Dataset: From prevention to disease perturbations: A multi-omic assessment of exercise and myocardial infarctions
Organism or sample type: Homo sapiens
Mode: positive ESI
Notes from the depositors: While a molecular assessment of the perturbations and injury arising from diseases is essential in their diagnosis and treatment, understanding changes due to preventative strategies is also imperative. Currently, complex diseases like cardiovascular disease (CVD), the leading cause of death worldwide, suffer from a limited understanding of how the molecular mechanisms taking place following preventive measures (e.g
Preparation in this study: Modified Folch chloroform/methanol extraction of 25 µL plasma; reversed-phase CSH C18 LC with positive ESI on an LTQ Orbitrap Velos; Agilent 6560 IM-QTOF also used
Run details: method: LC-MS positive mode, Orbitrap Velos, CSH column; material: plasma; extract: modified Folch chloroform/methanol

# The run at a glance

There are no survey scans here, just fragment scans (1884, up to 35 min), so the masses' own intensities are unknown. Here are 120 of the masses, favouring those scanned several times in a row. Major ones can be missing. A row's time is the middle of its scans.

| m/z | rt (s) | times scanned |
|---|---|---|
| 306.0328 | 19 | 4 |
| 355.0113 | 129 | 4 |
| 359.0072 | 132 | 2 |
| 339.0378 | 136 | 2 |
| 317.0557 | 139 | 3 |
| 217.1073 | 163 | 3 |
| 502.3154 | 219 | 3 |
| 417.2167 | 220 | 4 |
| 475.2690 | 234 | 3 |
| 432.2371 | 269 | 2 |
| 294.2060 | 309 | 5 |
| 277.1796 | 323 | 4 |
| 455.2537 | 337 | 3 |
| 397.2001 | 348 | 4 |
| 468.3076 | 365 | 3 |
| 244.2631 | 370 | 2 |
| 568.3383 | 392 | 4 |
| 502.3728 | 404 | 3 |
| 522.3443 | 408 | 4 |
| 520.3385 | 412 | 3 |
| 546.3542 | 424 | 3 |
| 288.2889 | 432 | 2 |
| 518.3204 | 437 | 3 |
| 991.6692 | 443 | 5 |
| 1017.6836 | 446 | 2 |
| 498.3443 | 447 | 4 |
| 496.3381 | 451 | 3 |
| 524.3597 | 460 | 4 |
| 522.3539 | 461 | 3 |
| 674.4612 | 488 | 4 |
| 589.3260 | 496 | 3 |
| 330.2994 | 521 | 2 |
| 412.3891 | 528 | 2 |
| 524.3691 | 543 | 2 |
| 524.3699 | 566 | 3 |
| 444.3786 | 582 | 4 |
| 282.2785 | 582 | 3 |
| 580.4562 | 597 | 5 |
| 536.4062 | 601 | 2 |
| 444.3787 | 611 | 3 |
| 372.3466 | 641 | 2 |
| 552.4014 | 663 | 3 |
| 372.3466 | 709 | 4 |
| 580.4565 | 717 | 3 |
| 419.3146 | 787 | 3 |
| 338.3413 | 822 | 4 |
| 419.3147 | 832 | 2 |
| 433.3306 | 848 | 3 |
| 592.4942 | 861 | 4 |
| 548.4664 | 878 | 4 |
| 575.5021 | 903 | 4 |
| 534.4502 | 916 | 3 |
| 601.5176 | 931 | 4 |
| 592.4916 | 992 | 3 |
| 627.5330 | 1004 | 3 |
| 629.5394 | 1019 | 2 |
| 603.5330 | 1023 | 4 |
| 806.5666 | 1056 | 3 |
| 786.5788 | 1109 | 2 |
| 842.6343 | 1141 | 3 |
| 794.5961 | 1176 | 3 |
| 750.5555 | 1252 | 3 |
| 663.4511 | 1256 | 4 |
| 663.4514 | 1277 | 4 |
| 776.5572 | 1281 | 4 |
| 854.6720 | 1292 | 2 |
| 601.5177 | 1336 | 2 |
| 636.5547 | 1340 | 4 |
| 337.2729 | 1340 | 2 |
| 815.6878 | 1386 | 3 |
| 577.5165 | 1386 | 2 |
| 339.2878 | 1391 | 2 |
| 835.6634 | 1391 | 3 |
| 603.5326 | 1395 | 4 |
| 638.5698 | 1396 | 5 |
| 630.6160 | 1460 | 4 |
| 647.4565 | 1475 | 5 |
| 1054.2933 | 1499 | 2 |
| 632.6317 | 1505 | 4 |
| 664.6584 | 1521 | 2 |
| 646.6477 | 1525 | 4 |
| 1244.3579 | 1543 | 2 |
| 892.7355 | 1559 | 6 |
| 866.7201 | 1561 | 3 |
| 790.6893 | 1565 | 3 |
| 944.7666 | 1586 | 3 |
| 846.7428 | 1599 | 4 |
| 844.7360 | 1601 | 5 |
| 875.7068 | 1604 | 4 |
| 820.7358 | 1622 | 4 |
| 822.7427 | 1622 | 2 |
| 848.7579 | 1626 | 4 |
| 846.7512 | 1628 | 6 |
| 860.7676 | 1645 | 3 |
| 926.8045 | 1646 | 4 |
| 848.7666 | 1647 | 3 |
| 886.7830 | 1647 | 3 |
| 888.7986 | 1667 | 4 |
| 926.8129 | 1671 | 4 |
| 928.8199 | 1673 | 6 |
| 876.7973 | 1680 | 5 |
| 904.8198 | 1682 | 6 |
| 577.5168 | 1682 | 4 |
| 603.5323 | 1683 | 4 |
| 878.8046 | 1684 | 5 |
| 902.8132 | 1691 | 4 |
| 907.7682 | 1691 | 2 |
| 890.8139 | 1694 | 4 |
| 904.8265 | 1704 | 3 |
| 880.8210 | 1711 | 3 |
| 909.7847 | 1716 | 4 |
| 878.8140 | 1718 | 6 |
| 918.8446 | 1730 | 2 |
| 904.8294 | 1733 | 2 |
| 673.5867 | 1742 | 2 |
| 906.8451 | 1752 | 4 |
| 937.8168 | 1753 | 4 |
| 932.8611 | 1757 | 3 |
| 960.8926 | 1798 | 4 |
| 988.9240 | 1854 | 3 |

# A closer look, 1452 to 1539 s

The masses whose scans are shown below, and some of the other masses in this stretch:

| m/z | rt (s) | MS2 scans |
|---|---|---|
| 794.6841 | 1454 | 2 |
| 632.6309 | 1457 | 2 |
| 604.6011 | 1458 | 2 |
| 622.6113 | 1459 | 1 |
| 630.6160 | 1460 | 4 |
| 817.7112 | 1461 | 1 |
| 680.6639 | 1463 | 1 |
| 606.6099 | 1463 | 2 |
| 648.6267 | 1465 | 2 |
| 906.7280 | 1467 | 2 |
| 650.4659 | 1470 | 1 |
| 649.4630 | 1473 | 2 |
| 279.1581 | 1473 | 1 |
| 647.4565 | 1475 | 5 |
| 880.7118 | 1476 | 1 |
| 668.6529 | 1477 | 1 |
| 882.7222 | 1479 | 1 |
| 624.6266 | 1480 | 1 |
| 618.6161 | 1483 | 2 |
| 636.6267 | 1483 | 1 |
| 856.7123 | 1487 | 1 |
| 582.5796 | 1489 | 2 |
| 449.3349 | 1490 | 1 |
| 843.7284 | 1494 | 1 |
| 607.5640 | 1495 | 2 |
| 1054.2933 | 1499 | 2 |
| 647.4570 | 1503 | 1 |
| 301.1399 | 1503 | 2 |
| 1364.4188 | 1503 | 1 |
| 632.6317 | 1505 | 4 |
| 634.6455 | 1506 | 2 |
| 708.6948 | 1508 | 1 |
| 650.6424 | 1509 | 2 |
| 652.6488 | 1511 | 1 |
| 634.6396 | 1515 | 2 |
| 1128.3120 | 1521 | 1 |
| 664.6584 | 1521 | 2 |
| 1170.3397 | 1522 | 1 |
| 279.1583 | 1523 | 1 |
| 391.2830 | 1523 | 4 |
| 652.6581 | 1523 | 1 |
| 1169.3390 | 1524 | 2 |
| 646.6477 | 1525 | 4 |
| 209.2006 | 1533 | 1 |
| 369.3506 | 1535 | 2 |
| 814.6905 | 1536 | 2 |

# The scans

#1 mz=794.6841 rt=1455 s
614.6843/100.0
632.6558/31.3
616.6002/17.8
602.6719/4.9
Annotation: Composition C48H92NO7+; not identified further. This scan alone may not settle the call.

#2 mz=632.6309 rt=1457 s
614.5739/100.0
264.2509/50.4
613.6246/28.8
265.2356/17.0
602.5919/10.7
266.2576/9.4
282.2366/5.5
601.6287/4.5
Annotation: Composition C42H82NO2+; not identified further. This scan alone may not settle the call. Some main peaks are unassigned, so the spectrum may be mixed.

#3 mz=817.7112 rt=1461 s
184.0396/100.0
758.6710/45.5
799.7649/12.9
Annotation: Best ion formula, uncertain: C47H98N2O6P+. This scan alone may not settle the call.

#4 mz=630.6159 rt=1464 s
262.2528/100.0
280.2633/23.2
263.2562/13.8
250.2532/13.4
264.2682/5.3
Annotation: Composition C42H80NO2+; not identified further. Estimated probability 1.00. Likely class: Fatty Acyls.

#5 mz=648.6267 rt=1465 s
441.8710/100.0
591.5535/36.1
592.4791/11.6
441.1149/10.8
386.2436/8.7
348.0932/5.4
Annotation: Composition C42H82NO3+; not identified further. This scan alone may not settle the call.

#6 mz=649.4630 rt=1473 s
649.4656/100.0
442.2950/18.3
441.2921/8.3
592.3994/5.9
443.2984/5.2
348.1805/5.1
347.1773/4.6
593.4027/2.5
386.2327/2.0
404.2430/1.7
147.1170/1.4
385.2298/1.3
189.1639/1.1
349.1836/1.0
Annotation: Best ion formula, uncertain: C42H64O3P+. What was isolated is the M+2 isotope of that ion.

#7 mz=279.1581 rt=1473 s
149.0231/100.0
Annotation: C16H23O4+; most likely C16H22O4 as [M+H]+. No structure assigned. Estimated probability 0.81. Likely class: Benzene and substituted derivatives. This scan alone may not settle the call.
Candidates for C16H22O4 [M+H]+, with the chance of each:
- Dibutyl phthalate, CCCCOC(=O)c1ccccc1C(=O)OCCCC 0.25
- Diisobutyl phthalate, CC(C)COC(=O)c1ccccc1C(=O)OCC(C)C 0.07
- Octyl hydrogen phthalate, CCCCCCCCOC(=O)c1ccccc1C(=O)O 0.05
- something else 0.63

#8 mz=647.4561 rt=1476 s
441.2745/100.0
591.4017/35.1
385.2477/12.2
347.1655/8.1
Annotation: Composition C42H64O3P+; not identified further. This scan alone may not settle the call.

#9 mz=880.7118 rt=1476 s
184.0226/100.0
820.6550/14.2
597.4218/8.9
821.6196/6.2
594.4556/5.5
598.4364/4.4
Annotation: Best ion formula, uncertain: C52H99NO7P+. This scan alone may not settle the call.

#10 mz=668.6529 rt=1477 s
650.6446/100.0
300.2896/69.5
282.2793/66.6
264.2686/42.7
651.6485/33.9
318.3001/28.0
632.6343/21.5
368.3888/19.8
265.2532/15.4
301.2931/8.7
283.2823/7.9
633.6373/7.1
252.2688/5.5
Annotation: Neutral losses: H2O to 650.6446, 2 H2O to 632.6343. Probably Cer 42:0;O3, C42H85NO4, as [M+H]+. Estimated probability 0.71.

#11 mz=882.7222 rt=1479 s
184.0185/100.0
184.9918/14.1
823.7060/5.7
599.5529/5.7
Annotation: Best ion formula, uncertain: C52H99NO7P+. What was isolated is the M+2 isotope of that ion.

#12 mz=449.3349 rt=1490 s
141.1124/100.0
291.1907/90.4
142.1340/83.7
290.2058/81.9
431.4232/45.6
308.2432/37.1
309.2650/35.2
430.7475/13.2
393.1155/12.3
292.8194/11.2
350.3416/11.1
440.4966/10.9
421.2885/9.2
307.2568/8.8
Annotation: Best ion formula, uncertain: C26H45N2O4+. This scan alone may not settle the call. Some main peaks are unassigned, so the spectrum may be mixed.

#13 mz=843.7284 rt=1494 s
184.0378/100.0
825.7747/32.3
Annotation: Best ion formula, uncertain: C49H100N2O6P+. This scan alone may not settle the call.

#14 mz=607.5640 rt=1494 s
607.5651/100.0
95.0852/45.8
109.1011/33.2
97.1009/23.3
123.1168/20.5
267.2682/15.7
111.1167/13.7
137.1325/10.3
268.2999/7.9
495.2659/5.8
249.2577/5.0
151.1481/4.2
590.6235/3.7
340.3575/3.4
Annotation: Composition C39H75O4+; not identified further. Estimated probability 1.00. Likely class: Glycerolipids.

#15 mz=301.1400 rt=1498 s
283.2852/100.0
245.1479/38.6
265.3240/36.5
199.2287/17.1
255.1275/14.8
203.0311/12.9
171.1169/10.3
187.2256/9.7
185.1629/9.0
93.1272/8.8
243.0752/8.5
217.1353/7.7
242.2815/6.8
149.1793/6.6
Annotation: Composition C16H22NaO4+; not identified further. Another ion of the same compound would help confirm this.

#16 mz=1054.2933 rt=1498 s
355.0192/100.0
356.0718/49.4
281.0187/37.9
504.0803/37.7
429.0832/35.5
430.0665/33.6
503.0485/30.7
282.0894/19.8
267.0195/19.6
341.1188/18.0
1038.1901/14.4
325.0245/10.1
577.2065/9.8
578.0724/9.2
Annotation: Likely siloxane background ion. This scan alone may not settle the call. Estimated probability 0.93.

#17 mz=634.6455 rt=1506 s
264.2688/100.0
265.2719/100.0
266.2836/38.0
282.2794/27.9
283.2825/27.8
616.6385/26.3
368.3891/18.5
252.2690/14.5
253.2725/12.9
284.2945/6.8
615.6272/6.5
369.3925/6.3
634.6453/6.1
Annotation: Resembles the [M+H-H2O]+ spectrum of Cer 42:2;O2 (m/z 630.6184); the precursor differs by +H4. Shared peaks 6, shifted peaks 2. That gives C42H84NO2+. The link is tentative.

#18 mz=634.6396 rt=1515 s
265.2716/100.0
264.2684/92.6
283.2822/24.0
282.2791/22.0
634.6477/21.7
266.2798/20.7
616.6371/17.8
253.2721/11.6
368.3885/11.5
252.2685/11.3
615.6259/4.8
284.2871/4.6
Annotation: Best ion formula, uncertain: C42H82NO2+. What was isolated is the M+2 isotope of that ion.

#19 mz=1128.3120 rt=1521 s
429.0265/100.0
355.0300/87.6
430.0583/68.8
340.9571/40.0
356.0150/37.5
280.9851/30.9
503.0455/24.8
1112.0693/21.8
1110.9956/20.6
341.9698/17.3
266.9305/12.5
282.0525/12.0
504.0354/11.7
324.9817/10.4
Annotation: Likely siloxane background ion. This scan alone may not settle the call. Estimated probability 0.93.

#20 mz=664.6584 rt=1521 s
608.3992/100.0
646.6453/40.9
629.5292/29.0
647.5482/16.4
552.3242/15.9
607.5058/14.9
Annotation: Best ion formula, uncertain: C43H86NO3+. Some main peaks are unassigned, so the spectrum may be mixed.

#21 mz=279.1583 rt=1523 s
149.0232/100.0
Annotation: C16H23O4+; most likely C16H22O4 as [M+H]+. No structure assigned. Estimated probability 0.81. Likely class: Benzene and substituted derivatives. This scan alone may not settle the call.
Candidates for C16H22O4 [M+H]+, with the chance of each:
- Dibutyl phthalate, CCCCOC(=O)c1ccccc1C(=O)OCCCC 0.25
- Diisobutyl phthalate, CC(C)COC(=O)c1ccccc1C(=O)OCC(C)C 0.07
- Octyl hydrogen phthalate, CCCCCCCCOC(=O)c1ccccc1C(=O)O 0.05
- something else 0.63

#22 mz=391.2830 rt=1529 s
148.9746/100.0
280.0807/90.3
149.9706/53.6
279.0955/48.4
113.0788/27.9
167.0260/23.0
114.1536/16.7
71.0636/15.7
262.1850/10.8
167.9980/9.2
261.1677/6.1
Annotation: Best ion formula, uncertain: C24H39O4+. This scan alone may not settle the call. Some main peaks are unassigned, so the spectrum may be mixed.

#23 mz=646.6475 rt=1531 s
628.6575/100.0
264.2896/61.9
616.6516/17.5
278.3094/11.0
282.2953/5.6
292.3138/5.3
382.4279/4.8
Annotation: Composition C43H84NO2+; not identified further. This scan alone may not settle the call. Some main peaks are unassigned, so the spectrum may be mixed.

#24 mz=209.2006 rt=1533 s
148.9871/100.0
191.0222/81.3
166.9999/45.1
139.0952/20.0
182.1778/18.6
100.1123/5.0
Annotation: Composition C13H25N2+; not identified further. This scan alone may not settle the call. Some main peaks are unassigned, so the spectrum may be mixed.

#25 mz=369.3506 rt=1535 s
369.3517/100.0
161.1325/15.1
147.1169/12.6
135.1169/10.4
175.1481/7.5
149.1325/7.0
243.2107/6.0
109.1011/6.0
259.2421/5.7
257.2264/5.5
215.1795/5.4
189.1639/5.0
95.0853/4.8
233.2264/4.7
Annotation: Composition C27H45+; not identified further. Estimated probability 1.00. Likely class: Steroids and steroid derivatives.

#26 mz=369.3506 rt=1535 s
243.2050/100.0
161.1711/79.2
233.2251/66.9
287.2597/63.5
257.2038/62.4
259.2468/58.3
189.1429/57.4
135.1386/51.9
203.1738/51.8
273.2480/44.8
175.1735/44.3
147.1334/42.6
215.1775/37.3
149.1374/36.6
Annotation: Best ion formula, uncertain: C27H45+. This scan alone may not settle the call. Some main peaks are unassigned, so the spectrum may be mixed.

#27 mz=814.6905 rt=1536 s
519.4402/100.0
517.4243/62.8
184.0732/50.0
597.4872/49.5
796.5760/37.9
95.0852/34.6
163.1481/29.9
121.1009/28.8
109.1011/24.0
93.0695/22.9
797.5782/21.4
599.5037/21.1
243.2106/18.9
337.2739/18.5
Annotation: Level 3: TG 48:5 | C51H88O6 | [M+NH4]+.

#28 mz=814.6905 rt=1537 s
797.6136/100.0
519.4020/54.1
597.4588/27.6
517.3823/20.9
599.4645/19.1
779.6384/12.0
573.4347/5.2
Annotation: Best ion formula, uncertain: C51H92NO6+. This scan alone may not settle the call. Some main peaks are unassigned, so the spectrum may be mixed.

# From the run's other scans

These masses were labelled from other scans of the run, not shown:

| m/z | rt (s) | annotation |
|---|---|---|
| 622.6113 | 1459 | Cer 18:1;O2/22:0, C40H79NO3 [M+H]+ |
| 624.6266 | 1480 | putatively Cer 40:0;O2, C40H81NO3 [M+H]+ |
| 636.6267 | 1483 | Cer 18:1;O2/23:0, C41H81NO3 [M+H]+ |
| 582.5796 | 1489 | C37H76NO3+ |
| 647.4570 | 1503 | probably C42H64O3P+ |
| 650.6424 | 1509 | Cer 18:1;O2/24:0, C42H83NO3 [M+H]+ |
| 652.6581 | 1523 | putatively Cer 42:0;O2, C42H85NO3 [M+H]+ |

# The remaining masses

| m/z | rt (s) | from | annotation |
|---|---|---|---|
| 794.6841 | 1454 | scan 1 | probably C48H92NO7+ |
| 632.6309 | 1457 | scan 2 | probably C42H82NO2+ (the spectrum may be mixed) |
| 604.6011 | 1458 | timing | probably [M+H-H2O]+ of the molecule that gives 622.6113 (Cer 18:1;O2/22:0) |
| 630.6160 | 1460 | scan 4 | C42H80NO2+ |
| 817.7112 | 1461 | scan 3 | tentatively C47H98N2O6P+ |
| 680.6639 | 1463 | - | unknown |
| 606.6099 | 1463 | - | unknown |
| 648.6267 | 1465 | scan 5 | probably C42H82NO3+ |
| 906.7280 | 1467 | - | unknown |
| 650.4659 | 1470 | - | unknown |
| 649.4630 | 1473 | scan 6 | perhaps an isotope peak of C42H64O3P+ |
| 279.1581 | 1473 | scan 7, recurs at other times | probably C16H22O4 [M+H]+ (perhaps background, or a peak's tail) |
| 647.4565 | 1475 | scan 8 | probably C42H64O3P+ |
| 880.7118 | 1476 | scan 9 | tentatively C52H99NO7P+ |
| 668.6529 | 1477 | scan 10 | likely Cer 42:0;O3, C42H85NO4 [M+H]+ |
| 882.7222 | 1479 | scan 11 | perhaps an isotope peak of C52H99NO7P+ |
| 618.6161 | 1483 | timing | probably [M+H-H2O]+ of the molecule that gives 636.6267 (Cer 18:1;O2/23:0) |
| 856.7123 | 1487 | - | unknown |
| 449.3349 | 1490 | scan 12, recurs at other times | tentatively C26H45N2O4+ (the spectrum may be mixed) (perhaps background, or a peak's tail) |
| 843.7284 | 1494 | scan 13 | tentatively C49H100N2O6P+ |
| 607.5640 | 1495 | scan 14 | C39H75O4+ |
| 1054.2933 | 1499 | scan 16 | probably a siloxane background ion |
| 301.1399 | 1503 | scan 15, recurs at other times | probably C16H22NaO4+ (perhaps background, or a peak's tail) |
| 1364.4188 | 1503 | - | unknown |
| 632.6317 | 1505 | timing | probably [M+H-H2O]+ of the molecule that gives 650.6424 (Cer 18:1;O2/24:0) |
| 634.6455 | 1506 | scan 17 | C42H84NO2+ |
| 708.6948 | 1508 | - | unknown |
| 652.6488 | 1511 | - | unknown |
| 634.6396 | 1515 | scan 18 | perhaps an isotope peak of C42H82NO2+ |
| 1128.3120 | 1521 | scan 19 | probably a siloxane background ion |
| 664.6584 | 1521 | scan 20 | tentatively C43H86NO3+ (the spectrum may be mixed) |
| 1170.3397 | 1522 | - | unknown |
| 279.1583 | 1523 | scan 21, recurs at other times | probably C16H22O4 [M+H]+ (perhaps background, or a peak's tail) |
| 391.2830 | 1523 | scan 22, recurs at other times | tentatively C24H39O4+ (the spectrum may be mixed) (perhaps background, or a peak's tail) |
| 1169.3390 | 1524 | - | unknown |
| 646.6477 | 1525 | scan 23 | probably C43H84NO2+ (the spectrum may be mixed) |
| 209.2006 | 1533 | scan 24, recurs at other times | probably C13H25N2+ (the spectrum may be mixed) (perhaps background, or a peak's tail) |
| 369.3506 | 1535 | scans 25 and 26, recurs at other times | C27H45+ (perhaps background, or a peak's tail) |
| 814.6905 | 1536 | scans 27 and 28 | TG 48:5, C51H88O6 [M+NH4]+ |

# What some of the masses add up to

- At 1459 s, 2 masses probably come from one molecule, Cer 18:1;O2/22:0 (C40H79NO3): 622.6113 [M+H]+ and 604.6011 [M+H-H2O]+.
- At 1483 s, 2 masses probably come from one molecule, Cer 18:1;O2/23:0 (C41H81NO3): 636.6267 [M+H]+ and 618.6161 [M+H-H2O]+.
- At 1509 s, 2 masses probably come from one molecule, Cer 18:1;O2/24:0 (C42H83NO3): 650.6424 [M+H]+ and 632.6317 [M+H-H2O]+.